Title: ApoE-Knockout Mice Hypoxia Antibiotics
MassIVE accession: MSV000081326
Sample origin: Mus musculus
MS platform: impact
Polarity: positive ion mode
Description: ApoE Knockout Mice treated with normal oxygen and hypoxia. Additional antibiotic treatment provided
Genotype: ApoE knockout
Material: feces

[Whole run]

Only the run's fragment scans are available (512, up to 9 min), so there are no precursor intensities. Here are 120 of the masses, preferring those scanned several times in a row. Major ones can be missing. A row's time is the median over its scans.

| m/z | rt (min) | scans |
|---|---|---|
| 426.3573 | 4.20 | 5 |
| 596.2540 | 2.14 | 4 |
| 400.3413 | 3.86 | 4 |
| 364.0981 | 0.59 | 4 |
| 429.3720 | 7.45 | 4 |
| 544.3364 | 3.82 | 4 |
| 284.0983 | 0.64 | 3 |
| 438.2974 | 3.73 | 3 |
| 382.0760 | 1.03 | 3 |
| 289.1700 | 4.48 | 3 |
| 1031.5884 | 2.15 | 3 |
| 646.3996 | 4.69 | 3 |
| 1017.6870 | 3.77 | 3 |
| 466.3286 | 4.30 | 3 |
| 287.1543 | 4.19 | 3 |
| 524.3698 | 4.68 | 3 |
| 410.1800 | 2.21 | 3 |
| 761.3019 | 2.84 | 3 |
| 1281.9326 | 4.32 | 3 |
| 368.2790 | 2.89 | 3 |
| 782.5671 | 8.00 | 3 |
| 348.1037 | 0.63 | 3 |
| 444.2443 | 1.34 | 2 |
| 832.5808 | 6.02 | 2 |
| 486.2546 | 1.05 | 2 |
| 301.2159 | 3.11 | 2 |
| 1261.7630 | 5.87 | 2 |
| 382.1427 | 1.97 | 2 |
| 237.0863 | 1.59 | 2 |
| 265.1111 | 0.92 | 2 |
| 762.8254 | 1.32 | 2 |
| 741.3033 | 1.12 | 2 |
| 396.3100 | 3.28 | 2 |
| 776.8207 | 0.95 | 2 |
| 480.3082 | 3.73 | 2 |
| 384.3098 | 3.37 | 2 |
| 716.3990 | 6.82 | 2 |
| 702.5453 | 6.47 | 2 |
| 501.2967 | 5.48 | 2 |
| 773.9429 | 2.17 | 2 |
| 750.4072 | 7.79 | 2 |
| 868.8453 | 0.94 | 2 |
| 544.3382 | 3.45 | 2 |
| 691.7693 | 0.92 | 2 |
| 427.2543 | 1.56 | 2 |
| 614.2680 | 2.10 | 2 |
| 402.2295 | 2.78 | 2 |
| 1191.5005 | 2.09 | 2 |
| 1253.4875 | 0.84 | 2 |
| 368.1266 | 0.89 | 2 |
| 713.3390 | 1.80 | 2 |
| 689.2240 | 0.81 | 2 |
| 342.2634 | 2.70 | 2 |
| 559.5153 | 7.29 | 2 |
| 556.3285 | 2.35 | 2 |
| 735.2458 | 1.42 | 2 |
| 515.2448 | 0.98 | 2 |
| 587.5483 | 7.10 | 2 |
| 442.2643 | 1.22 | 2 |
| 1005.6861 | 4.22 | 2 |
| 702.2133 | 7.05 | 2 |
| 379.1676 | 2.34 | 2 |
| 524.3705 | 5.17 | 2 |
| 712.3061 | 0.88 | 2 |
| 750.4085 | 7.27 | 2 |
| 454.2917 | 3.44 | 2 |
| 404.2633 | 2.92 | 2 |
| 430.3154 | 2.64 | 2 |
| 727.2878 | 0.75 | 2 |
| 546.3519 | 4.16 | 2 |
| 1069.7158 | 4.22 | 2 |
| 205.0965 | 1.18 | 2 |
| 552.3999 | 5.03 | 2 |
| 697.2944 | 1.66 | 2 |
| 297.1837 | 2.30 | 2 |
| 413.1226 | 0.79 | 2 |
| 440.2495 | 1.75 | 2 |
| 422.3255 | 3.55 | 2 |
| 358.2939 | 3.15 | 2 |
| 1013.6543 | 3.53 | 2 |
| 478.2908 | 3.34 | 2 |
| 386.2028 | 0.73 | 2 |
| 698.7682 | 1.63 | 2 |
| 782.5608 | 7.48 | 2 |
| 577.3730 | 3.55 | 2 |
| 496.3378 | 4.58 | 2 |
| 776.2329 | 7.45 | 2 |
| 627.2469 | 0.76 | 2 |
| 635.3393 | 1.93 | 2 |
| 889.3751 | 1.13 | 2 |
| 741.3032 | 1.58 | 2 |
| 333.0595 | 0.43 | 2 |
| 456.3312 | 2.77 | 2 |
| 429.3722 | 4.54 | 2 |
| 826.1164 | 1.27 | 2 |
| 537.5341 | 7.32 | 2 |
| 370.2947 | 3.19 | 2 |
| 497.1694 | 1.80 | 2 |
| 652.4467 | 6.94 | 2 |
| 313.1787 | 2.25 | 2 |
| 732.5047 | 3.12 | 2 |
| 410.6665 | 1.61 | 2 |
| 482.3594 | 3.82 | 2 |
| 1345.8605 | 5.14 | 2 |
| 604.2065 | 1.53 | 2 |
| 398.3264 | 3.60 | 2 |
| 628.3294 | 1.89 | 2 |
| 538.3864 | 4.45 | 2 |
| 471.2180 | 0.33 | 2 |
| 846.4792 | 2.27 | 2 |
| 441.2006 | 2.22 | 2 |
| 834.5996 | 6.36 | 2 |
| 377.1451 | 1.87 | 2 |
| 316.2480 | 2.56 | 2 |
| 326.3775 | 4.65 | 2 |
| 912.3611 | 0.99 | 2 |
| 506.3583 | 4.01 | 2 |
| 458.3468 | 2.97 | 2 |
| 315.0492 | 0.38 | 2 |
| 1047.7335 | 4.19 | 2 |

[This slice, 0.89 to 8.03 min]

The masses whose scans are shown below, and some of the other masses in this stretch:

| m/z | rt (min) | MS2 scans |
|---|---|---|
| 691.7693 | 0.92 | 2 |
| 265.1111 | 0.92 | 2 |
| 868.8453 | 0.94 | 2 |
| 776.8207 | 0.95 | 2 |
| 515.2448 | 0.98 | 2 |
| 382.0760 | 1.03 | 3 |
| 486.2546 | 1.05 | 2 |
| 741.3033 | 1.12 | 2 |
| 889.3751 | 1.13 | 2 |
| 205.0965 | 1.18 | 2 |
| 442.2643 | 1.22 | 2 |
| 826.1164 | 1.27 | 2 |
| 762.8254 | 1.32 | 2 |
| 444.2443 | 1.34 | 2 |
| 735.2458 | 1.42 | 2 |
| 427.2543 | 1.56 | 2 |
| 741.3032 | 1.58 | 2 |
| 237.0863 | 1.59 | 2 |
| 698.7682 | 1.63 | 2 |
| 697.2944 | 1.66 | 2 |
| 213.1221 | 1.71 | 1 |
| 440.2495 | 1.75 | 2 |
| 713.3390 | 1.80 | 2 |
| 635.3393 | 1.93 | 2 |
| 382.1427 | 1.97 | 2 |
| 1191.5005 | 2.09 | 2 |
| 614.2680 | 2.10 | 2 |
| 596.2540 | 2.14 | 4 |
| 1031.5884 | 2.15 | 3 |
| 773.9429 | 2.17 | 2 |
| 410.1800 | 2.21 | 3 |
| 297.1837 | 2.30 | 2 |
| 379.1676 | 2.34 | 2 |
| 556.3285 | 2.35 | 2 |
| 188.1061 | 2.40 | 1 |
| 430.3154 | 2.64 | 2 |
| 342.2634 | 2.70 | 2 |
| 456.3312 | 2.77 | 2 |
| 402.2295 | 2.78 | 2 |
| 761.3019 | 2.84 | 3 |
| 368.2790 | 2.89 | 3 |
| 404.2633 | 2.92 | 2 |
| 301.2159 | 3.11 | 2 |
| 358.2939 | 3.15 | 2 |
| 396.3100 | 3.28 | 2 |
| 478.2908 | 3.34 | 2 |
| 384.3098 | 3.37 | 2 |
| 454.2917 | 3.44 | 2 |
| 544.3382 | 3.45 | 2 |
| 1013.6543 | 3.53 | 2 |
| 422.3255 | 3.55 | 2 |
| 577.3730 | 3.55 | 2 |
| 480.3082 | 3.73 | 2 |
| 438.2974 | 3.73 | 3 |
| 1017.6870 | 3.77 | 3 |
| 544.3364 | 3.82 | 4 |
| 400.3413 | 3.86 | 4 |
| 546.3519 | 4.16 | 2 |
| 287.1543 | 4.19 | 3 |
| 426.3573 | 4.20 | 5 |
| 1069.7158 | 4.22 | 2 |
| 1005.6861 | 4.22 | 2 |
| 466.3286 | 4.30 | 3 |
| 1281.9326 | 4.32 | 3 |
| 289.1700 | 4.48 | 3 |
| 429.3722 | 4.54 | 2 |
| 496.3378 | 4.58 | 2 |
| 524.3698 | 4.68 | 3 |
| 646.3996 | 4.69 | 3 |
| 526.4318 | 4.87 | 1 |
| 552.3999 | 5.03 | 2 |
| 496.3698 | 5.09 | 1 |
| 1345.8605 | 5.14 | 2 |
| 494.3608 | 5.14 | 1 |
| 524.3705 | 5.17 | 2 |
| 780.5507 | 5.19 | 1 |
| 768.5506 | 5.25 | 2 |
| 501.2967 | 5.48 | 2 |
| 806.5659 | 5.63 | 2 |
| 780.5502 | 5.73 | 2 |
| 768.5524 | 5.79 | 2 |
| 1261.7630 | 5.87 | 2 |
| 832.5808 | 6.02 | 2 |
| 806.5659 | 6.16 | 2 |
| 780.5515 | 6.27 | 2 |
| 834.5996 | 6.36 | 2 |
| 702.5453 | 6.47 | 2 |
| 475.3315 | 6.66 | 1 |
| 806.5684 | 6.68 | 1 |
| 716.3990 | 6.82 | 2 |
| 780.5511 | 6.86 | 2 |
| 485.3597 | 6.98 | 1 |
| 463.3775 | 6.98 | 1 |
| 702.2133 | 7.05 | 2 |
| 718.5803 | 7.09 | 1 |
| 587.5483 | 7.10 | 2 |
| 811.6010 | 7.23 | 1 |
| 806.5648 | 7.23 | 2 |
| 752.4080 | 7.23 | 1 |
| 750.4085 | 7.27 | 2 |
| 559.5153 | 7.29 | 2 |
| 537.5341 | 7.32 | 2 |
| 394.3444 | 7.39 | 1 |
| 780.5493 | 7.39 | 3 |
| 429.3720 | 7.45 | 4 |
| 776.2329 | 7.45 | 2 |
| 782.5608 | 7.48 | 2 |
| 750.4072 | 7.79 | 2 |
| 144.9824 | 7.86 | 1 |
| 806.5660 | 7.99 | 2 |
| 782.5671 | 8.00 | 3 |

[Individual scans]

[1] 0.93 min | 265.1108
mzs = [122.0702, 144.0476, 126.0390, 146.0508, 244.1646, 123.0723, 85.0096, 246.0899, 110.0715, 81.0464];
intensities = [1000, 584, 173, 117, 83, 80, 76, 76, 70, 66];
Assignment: Ion formula C12H17N4OS+; adduct and structure open.

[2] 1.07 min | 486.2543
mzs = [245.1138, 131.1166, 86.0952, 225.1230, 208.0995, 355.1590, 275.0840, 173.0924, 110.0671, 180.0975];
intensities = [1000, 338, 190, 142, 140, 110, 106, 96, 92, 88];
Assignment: Tentative composition C21H36N5O8+. (p = 0.56).
Annotated peaks: 173.0924 = C7H13N2O3+; 180.0975 = C5H14N3O4+; 208.0995 = C14H12N2+•; 225.1230 = C11H17N2O3+; 245.1138 = C10H17N2O5+; 355.1590 = C15H23N4O6+

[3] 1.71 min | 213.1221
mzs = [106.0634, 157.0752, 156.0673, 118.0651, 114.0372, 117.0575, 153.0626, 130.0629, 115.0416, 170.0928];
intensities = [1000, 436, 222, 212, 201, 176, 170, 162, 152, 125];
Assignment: Formula candidates: C10H17N2O3+, score 0.14.

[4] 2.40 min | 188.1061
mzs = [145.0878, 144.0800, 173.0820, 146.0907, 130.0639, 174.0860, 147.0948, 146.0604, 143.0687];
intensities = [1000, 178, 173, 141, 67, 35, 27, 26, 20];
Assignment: Tentative composition C12H14NO+. Possibly formed in the source. (p = 0.88).
Annotated peaks: 144.0800 = C10H10N+; 145.0878 = C10H11N+•

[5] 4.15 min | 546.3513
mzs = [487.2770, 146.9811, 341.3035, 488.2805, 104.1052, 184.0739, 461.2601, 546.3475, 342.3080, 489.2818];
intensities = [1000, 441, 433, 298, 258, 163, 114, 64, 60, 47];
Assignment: Tentative: LPC 18:0 (C26H54NO7P, [M+Na]+). Compound class: lysophosphatidylcholine.
Annotated peaks: 146.9811 = C2H5NaO4P+; 341.3035 = C21H41O3+; 487.2770 = C23H45NaO7P+; 546.3475 = C26H54NNaO7P+ (precursor)

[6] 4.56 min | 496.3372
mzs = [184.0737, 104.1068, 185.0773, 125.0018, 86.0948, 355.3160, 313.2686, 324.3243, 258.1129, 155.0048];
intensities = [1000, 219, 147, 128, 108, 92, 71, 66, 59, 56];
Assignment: Ion formula C24H51NO7P+; adduct and structure open. (p = 0.98). Likely class: Glycerophospholipids. A better scan would help confirm this.
Annotated peaks: 104.1068 = C5H14NO+; 184.0737 = C5H15NO4P+; 324.3243 = C21H42NO+

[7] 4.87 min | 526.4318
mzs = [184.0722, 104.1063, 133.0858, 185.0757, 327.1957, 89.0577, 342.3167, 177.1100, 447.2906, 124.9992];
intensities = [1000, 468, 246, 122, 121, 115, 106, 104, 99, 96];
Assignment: Small ions: 104.1063 C5H14NO+. Often a marker: 104.1063 (choline); isomers are possible.

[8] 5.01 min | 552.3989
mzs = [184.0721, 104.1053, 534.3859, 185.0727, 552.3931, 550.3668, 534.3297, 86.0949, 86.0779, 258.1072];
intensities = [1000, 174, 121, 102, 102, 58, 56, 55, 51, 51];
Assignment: Tentatively the lipid LPC 20:0 or its isomer PC O-20:0 (C28H58NO7P, [M+H]+). A better scan would help confirm this. (p = 0.55).
Annotated peaks: 184.0721 = C5H15NO4P+

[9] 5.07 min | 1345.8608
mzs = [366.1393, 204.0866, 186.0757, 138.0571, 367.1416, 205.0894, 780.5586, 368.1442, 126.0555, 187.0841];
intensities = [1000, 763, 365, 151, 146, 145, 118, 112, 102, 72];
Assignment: Small ions: 126.0555 C6H8NO2+.

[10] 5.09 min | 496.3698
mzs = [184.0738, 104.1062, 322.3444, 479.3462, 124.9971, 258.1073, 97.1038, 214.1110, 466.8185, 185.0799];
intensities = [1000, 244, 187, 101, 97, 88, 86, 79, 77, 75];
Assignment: Small ions: 104.1062 C5H14NO+. Often a marker: 104.1062 (choline); isomers are possible.

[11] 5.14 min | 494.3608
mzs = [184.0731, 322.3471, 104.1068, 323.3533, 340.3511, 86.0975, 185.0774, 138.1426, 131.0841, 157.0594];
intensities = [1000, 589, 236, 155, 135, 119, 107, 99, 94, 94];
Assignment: C25H53NO6P+; most likely C25H52NO6P as [M+H]+. No structure assigned. (p = 0.82). Likely class: Glycerophospholipids.
Structure candidates for C25H52NO6P [M+H]+, most likely first: CCCCCCCCCCCCCCCCC(COP(=O)([O-])OCC[N+](C)(C)C)OC(C)=O, p=0.23; not listed, p=0.77
Annotated peaks: 104.1068 = C5H14NO+; 184.0731 = C5H15NO4P+; 322.3471 = C22H44N+

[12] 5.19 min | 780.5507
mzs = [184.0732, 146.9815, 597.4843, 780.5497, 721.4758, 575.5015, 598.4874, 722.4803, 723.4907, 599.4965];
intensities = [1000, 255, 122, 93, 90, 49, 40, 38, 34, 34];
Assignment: Tentative composition C42H80NNaO8P+. (p = 0.62). Likely class: Glycerophospholipids.
Annotated peaks: 146.9815 = C2H5NaO4P+; 721.4758 = C39H71NaO8P+; 780.5497 = C42H80NNaO8P+ (precursor)

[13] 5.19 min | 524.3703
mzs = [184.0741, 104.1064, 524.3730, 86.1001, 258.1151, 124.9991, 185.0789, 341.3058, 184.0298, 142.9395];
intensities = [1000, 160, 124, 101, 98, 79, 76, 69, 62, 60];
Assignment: [M+H]+ of LPC 18:0, C26H54NO7P (rule-based lipid annotation). Branching and the place of the chain on the backbone are not determined.
Annotated peaks: 104.1064 = C5H14NO+; 124.9991 = C2H6O4P+; 184.0741 = C5H15NO4P+; 341.3058 = C21H41O3+; 524.3730 = C26H55NO7P+ (precursor)

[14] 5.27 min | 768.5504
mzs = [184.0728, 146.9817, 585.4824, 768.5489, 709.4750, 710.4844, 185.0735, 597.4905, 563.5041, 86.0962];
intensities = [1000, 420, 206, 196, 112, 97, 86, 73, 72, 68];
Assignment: Tentative composition C43H79NO8P+. (p = 0.52). Likely class: Glycerophospholipids.
Annotated peaks: 86.0962 = C5H12N+; 184.0728 = C5H15NO4P+; 563.5041 = C36H67O4+; 768.5489 = C43H79NO8P+ (precursor)

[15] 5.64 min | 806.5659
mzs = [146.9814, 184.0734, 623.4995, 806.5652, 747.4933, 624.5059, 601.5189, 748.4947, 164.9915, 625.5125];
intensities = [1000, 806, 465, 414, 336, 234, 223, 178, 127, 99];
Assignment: Tentative composition C44H82NNaO8P+. (p = 0.74). Likely class: Glycerophospholipids.
Annotated peaks: 146.9814 = C2H5NaO4P+; 164.9915 = C2H7NaO5P+; 624.5059 = C35H72NNaO4P+; 747.4933 = C41H73NaO8P+; 806.5652 = C44H82NNaO8P+ (precursor)

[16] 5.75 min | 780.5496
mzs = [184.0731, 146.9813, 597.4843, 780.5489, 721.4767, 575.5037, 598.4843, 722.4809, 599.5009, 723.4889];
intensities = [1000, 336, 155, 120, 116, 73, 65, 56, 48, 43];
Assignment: Tentative composition C42H80NNaO8P+. (p = 0.62). Likely class: Glycerophospholipids.
Annotated peaks: 146.9813 = C2H5NaO4P+; 721.4767 = C39H71NaO8P+; 723.4889 = C39H73NaO8P+; 780.5489 = C42H80NNaO8P+ (precursor)

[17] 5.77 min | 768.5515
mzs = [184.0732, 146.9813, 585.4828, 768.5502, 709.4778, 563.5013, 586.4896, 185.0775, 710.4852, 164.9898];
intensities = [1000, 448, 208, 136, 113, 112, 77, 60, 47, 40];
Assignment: Tentative composition C43H79NO8P+.
Annotated peaks: 184.0732 = C5H15NO4P+; 563.5013 = C36H67O4+; 709.4778 = C40H70O8P+; 768.5502 = C43H79NO8P+ (precursor)

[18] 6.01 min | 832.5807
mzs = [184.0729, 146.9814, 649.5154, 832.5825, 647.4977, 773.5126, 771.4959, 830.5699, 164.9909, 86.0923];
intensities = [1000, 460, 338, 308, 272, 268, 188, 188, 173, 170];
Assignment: Likely the lipid PC 40:7 (C48H82NO8P, [M+H]+). (p = 0.76).
Annotated peaks: 184.0729 = C5H15NO4P+; 647.4977 = C36H72O7P+; 773.5126 = C45H74O8P+; 832.5825 = C48H83NO8P+ (precursor)

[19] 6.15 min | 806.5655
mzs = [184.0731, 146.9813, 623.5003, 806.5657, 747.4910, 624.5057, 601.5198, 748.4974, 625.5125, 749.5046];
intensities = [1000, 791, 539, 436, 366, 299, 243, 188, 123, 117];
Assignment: Tentative composition C44H82NNaO8P+. (p = 0.74). Likely class: Glycerophospholipids.
Annotated peaks: 146.9813 = C2H5NaO4P+; 624.5057 = C35H72NNaO4P+; 747.4910 = C41H73NaO8P+; 748.4974 = C41H74NaO8P+•; 749.5046 = C41H75NaO8P+; 806.5657 = C44H82NNaO8P+ (precursor)

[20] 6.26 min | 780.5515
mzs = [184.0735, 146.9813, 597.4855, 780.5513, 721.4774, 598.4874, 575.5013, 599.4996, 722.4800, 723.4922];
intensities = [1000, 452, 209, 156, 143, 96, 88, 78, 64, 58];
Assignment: Tentative composition C42H80NNaO8P+. (p = 0.62). Likely class: Glycerophospholipids.
Annotated peaks: 146.9813 = C2H5NaO4P+; 721.4774 = C39H71NaO8P+; 723.4922 = C39H73NaO8P+; 780.5513 = C42H80NNaO8P+ (precursor)

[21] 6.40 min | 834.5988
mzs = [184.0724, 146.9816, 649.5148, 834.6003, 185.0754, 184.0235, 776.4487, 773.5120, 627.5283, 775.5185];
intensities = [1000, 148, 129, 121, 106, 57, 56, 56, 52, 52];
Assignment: Likely the lipid PC 40:6 (C48H84NO8P, [M+H]+). (p = 0.89).
Annotated peaks: 184.0235 = C7H6NO5+; 184.0724 = C5H15NO4P+; 834.6003 = C48H85NO8P+ (precursor)

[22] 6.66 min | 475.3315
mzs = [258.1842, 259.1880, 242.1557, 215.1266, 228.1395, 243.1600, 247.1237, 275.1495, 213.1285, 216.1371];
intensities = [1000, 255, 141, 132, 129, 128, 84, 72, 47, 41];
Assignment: Tentative composition C31H43N2O2+. A better scan would help confirm this. (p = 0.74).
Annotated peaks: 213.1285 = C15H17O+; 216.1371 = C14H18NO+; 228.1395 = C15H18NO+; 247.1237 = C17H15N2+; 258.1842 = C17H24NO+

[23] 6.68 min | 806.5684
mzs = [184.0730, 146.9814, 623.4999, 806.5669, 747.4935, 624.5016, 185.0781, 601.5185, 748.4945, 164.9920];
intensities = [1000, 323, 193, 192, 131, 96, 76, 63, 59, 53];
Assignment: C46H81NO8P+; most likely C46H80NO8P as [M+H]+. No structure assigned. (p = 0.94). Likely class: Glycerophospholipids.
Annotated peaks: 184.0730 = C5H15NO4P+; 601.5185 = C39H69O4+; 747.4935 = C43H72O8P+; 806.5669 = C46H81NO8P+ (precursor)

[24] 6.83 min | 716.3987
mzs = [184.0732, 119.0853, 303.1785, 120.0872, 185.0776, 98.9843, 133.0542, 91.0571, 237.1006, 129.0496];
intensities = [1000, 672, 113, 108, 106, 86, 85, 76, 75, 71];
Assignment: Small ions: 119.0853 C9H11+.

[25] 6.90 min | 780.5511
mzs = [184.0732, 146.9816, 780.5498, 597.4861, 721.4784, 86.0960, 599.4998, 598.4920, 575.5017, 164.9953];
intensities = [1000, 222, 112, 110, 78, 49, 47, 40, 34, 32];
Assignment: Tentative composition C42H80NNaO8P+. (p = 0.62). Likely class: Glycerophospholipids.
Annotated peaks: 86.0960 = C5H12N+; 146.9816 = C2H5NaO4P+; 721.4784 = C39H71NaO8P+; 780.5498 = C42H80NNaO8P+ (precursor)

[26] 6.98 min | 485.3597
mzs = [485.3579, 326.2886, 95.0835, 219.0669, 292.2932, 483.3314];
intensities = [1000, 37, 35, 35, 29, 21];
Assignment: Tentative composition C29H50NaO4+. Another ion of the same compound would help confirm this.

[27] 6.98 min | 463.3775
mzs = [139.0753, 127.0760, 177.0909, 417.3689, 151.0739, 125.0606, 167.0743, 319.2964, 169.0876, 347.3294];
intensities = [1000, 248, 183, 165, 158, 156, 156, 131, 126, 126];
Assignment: Tentative composition C29H51O4+. (p = 0.56).
Structure candidates for C29H50O4 [M+H]+, most likely first: Alpha-Tocospiro A, CC(=O)C1(O)C(C)=C(C)C(=O)C12CCC(C)(CCCC(C)CCCC(C)CCCC(C)C)O2, p=0.23; CC(=O)C12OC(C)(CCCC(C)CCCC(C)CCCC(C)C)CCC1(O)C(=O)C(C)=C2C, p=0.04; not listed, p=0.73
Annotated peaks: 125.0606 = C7H9O2+; 127.0760 = C7H11O2+; 139.0753 = C8H11O2+; 177.0909 = C11H13O2+; 347.3294 = C24H43O+

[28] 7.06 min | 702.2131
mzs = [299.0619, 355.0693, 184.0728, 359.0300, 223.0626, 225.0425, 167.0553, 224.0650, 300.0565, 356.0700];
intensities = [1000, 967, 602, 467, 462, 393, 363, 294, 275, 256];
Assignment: Unknown.

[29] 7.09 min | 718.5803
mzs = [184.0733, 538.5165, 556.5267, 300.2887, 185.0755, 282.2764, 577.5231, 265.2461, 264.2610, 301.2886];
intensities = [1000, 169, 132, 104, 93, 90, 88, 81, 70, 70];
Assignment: Neutral losses: C6H10O5 to 556.5267, C6H12O6 to 538.5165.

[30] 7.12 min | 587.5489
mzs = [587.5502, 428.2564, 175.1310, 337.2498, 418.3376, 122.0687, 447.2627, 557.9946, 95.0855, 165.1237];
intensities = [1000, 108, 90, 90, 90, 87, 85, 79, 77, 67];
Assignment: Tentative composition C36H72N2NaO2+. Another ion of the same compound would help confirm this.

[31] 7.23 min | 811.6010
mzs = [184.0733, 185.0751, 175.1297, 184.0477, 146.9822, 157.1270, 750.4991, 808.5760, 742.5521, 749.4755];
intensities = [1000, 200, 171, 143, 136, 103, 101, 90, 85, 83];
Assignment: Tentatively the lipid PC 38:4 (C46H84NO8P, [M+H]+). The selected precursor is its M+1 isotope peak. (p = 0.62)

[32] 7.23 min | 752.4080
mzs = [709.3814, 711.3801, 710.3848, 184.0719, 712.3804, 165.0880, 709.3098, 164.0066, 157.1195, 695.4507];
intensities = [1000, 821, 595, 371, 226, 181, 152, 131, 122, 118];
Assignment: Unknown.

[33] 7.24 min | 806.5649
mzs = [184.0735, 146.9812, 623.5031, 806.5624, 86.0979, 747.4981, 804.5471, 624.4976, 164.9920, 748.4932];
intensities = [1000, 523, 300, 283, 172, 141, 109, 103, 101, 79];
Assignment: Likely the lipid PC 38:6 (C46H80NO8P, [M+H]+). (p = 0.76).
Annotated peaks: 184.0735 = C5H15NO4P+; 747.4981 = C43H72O8P+; 748.4932 = C42H71NO8P+; 806.5624 = C46H81NO8P+ (precursor)

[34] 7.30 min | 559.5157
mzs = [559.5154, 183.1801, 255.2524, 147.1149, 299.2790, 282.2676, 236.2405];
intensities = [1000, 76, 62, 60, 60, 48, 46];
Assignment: Ion formula C34H68N2NaO2+; adduct and structure open. Another ion of the same compound would help confirm this.

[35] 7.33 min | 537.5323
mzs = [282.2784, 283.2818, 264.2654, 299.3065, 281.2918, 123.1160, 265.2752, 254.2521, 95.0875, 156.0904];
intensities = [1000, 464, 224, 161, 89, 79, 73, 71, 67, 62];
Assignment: [M+H]+ of C34H68N2O2; a weak lead is N-[2-(hexadecanoylamino)ethyl]hexadecanamide, CCCCCCCCCCCCCCCC(=O)NCCNC(=O)CCCCCCCCCCCCCCC or something close to it. (p = 0.58). Likely class: Fatty Acyls. A better scan would help confirm this.
Annotated peaks: 123.1160 = C9H15+; 282.2784 = C18H36NO+; 299.3065 = C18H39N2O+

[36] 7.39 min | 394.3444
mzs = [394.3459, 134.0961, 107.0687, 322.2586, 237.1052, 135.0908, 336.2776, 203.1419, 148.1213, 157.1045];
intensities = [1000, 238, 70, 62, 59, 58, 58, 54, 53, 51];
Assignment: Ion formula C28H44N+; adduct and structure open. A better scan would help confirm this.

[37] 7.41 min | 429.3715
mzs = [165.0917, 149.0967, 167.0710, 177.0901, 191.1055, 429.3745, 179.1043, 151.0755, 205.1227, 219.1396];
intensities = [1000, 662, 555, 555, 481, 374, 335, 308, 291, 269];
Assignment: Tentative composition C29H49O2+.

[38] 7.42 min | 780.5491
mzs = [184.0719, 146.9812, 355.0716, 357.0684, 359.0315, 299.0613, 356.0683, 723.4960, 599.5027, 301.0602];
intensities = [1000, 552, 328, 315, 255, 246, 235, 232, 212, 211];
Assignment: Tentative composition C44H79NO8P+. A better scan would help confirm this.

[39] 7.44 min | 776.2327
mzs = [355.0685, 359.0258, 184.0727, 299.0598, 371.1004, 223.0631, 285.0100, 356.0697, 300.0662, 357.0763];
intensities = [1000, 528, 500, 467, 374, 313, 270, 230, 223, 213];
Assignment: Reads as siloxane background ion. (p = 0.95)

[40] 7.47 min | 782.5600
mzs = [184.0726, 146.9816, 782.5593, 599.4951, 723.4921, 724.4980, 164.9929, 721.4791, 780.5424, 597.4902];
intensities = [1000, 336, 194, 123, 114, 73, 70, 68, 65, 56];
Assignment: Tentative composition C42H80NNaO8P+. The selected precursor is its M+2 isotope peak. (p = 0.65)

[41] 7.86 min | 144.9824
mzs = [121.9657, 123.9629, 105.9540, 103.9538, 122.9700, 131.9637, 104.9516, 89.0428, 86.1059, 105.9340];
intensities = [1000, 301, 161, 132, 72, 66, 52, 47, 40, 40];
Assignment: Reads as inorganic or metal-containing ion. (p = 0.80)

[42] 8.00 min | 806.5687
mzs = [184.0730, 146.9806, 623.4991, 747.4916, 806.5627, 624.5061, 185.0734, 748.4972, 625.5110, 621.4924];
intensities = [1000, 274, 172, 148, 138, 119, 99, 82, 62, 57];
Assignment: C46H81NO8P+; most likely C46H80NO8P as [M+H]+. No structure assigned. (p = 0.89). Likely class: Glycerophospholipids.
Annotated peaks: 184.0730 = C5H15NO4P+; 747.4916 = C43H72O8P+; 806.5627 = C46H81NO8P+ (precursor)

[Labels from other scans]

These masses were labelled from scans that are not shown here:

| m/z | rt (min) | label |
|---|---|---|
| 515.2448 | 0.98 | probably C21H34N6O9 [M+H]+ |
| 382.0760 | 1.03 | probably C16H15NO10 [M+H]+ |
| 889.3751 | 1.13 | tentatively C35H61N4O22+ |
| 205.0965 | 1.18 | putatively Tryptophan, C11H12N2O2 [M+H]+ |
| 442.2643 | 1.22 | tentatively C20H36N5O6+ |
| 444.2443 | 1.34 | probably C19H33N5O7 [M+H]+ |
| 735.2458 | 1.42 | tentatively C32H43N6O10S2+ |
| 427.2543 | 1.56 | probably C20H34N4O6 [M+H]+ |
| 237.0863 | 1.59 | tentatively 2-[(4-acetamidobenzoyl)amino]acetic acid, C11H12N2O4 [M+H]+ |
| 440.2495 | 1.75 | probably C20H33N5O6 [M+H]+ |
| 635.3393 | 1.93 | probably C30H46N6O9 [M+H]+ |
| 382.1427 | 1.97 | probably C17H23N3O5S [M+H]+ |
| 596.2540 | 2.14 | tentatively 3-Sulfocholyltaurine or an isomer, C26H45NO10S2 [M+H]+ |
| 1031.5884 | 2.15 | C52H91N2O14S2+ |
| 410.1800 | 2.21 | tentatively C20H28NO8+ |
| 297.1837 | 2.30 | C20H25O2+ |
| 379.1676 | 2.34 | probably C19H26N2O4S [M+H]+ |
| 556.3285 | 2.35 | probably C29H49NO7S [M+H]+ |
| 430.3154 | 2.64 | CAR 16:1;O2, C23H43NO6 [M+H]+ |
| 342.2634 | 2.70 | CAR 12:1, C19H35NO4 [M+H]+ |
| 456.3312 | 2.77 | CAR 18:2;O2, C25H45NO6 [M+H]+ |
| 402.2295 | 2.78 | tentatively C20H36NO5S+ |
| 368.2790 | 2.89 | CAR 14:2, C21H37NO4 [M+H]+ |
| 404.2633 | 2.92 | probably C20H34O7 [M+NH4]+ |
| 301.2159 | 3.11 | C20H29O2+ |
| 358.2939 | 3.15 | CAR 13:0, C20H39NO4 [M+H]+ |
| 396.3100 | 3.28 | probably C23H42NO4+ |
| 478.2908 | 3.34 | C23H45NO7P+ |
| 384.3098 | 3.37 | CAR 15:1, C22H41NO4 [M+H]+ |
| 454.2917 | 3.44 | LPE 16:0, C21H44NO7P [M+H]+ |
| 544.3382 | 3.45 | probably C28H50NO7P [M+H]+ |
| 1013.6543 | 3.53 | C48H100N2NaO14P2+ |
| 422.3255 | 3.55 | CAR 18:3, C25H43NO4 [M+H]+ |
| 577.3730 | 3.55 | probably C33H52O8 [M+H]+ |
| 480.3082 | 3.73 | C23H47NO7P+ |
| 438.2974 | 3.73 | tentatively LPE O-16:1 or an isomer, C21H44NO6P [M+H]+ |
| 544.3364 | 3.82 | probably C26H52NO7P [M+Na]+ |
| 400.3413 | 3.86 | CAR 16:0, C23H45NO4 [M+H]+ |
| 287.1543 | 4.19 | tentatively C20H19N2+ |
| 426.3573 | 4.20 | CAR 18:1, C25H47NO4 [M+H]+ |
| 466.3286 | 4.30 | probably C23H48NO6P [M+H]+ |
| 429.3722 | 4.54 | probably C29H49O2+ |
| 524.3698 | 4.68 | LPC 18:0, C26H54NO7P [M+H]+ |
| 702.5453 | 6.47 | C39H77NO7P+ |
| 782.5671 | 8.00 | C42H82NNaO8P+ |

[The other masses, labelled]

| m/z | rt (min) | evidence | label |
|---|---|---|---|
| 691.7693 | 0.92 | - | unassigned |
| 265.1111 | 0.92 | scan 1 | probably C12H17N4OS+ |
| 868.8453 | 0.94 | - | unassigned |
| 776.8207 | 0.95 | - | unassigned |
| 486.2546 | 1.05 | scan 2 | tentatively C21H36N5O8+ |
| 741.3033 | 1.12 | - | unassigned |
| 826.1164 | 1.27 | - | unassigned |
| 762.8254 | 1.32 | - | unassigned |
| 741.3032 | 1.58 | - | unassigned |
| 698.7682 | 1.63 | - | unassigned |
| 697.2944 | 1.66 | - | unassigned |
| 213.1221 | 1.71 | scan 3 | unassigned |
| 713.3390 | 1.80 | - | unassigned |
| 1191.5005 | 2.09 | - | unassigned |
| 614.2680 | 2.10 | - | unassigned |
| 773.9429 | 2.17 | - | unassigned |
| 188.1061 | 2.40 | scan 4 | tentatively C12H14NO+ |
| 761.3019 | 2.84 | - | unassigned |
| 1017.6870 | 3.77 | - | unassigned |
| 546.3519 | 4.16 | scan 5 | tentatively LPC 18:0 or an isomer, C26H54NO7P [M+Na]+ |
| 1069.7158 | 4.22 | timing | probably [2M+Na]+ of the molecule that gives 546.3519 (tentatively LPC 18:0 or an isomer) |
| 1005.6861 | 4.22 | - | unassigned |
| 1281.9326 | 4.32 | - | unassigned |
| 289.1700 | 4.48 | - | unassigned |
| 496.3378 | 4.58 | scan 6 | probably C24H51NO7P+ |
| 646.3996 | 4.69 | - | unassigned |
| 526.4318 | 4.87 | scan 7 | unassigned |
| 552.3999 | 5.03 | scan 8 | tentatively LPC 20:0 or its isomer PC O-20:0, C28H58NO7P [M+H]+ |
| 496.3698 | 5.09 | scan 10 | unassigned |
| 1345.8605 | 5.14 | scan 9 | unassigned |
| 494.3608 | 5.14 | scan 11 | probably C25H52NO6P [M+H]+ |
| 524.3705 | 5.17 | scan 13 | LPC 18:0, C26H54NO7P [M+H]+ |
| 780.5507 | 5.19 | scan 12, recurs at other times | tentatively C42H80NNaO8P+ (perhaps background, or a peak's tail) |
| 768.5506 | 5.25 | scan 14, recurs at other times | tentatively C43H79NO8P+ (perhaps background, or a peak's tail) |
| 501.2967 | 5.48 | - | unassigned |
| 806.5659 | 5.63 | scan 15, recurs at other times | tentatively C44H82NNaO8P+ (perhaps background, or a peak's tail) |
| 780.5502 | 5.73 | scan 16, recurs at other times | tentatively C42H80NNaO8P+ (perhaps background, or a peak's tail) |
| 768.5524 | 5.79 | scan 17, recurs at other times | tentatively C43H79NO8P+ (perhaps background, or a peak's tail) |
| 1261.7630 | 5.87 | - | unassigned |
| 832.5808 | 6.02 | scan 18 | likely PC 40:7, C48H82NO8P [M+H]+ |
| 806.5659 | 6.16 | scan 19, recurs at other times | tentatively C44H82NNaO8P+ (perhaps background, or a peak's tail) |
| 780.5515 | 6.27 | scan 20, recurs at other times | tentatively C42H80NNaO8P+ (perhaps background, or a peak's tail) |
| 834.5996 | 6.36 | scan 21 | likely PC 40:6, C48H84NO8P [M+H]+ |
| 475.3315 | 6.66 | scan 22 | tentatively C31H43N2O2+ |
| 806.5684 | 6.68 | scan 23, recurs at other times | probably C46H80NO8P [M+H]+ (perhaps background, or a peak's tail) |
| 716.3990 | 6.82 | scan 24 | unassigned |
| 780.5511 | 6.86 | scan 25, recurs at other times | tentatively C42H80NNaO8P+ (perhaps background, or a peak's tail) |
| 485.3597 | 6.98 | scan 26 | tentatively C29H50NaO4+ |
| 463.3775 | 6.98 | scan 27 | tentatively C29H51O4+ |
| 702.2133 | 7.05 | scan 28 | unassigned |
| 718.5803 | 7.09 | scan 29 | unassigned |
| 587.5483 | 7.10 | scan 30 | tentatively C36H72N2NaO2+ |
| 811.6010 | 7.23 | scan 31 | perhaps an isotope peak of C46H85NO8P+ |
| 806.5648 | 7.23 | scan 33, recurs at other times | likely PC 38:6, C46H80NO8P [M+H]+ (perhaps background, or a peak's tail) |
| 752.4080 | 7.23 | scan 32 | unassigned |
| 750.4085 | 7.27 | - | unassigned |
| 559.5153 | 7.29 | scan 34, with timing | probably [M+Na]+ of the molecule that gives 537.5341 (tentatively N-[2-(hexadecanoylamino)ethyl]hexadecanamide or an isomer), usually a lab contaminant |
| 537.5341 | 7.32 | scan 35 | tentatively N-[2-(hexadecanoylamino)ethyl]hexadecanamide or an isomer, C34H68N2O2 [M+H]+, usually a lab contaminant |
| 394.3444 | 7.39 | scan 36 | probably C28H44N+ |
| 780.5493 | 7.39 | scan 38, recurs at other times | tentatively C44H79NO8P+ (perhaps background, or a peak's tail) |
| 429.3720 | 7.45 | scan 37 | tentatively C29H49O2+ |
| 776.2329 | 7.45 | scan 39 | probably a siloxane background ion |
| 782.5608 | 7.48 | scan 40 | perhaps an isotope peak of C42H80NNaO8P+ |
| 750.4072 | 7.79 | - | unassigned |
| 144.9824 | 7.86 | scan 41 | probably an inorganic or metal-containing ion |
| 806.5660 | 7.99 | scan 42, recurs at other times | probably C46H80NO8P [M+H]+ (perhaps background, or a peak's tail) |

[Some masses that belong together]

- At 4.16 min, 2 masses probably come from one molecule, tentatively LPC 18:0 or an isomer (C26H54NO7P): 546.3519 [M+Na]+ and 1069.7158 [2M+Na]+.
- At 7.32 min, 2 masses probably come from one molecule, tentatively N-[2-(hexadecanoylamino)ethyl]hexadecanamide or an isomer (C34H68N2O2), usually a lab contaminant: 537.5341 [M+H]+ and 559.5153 [M+Na]+.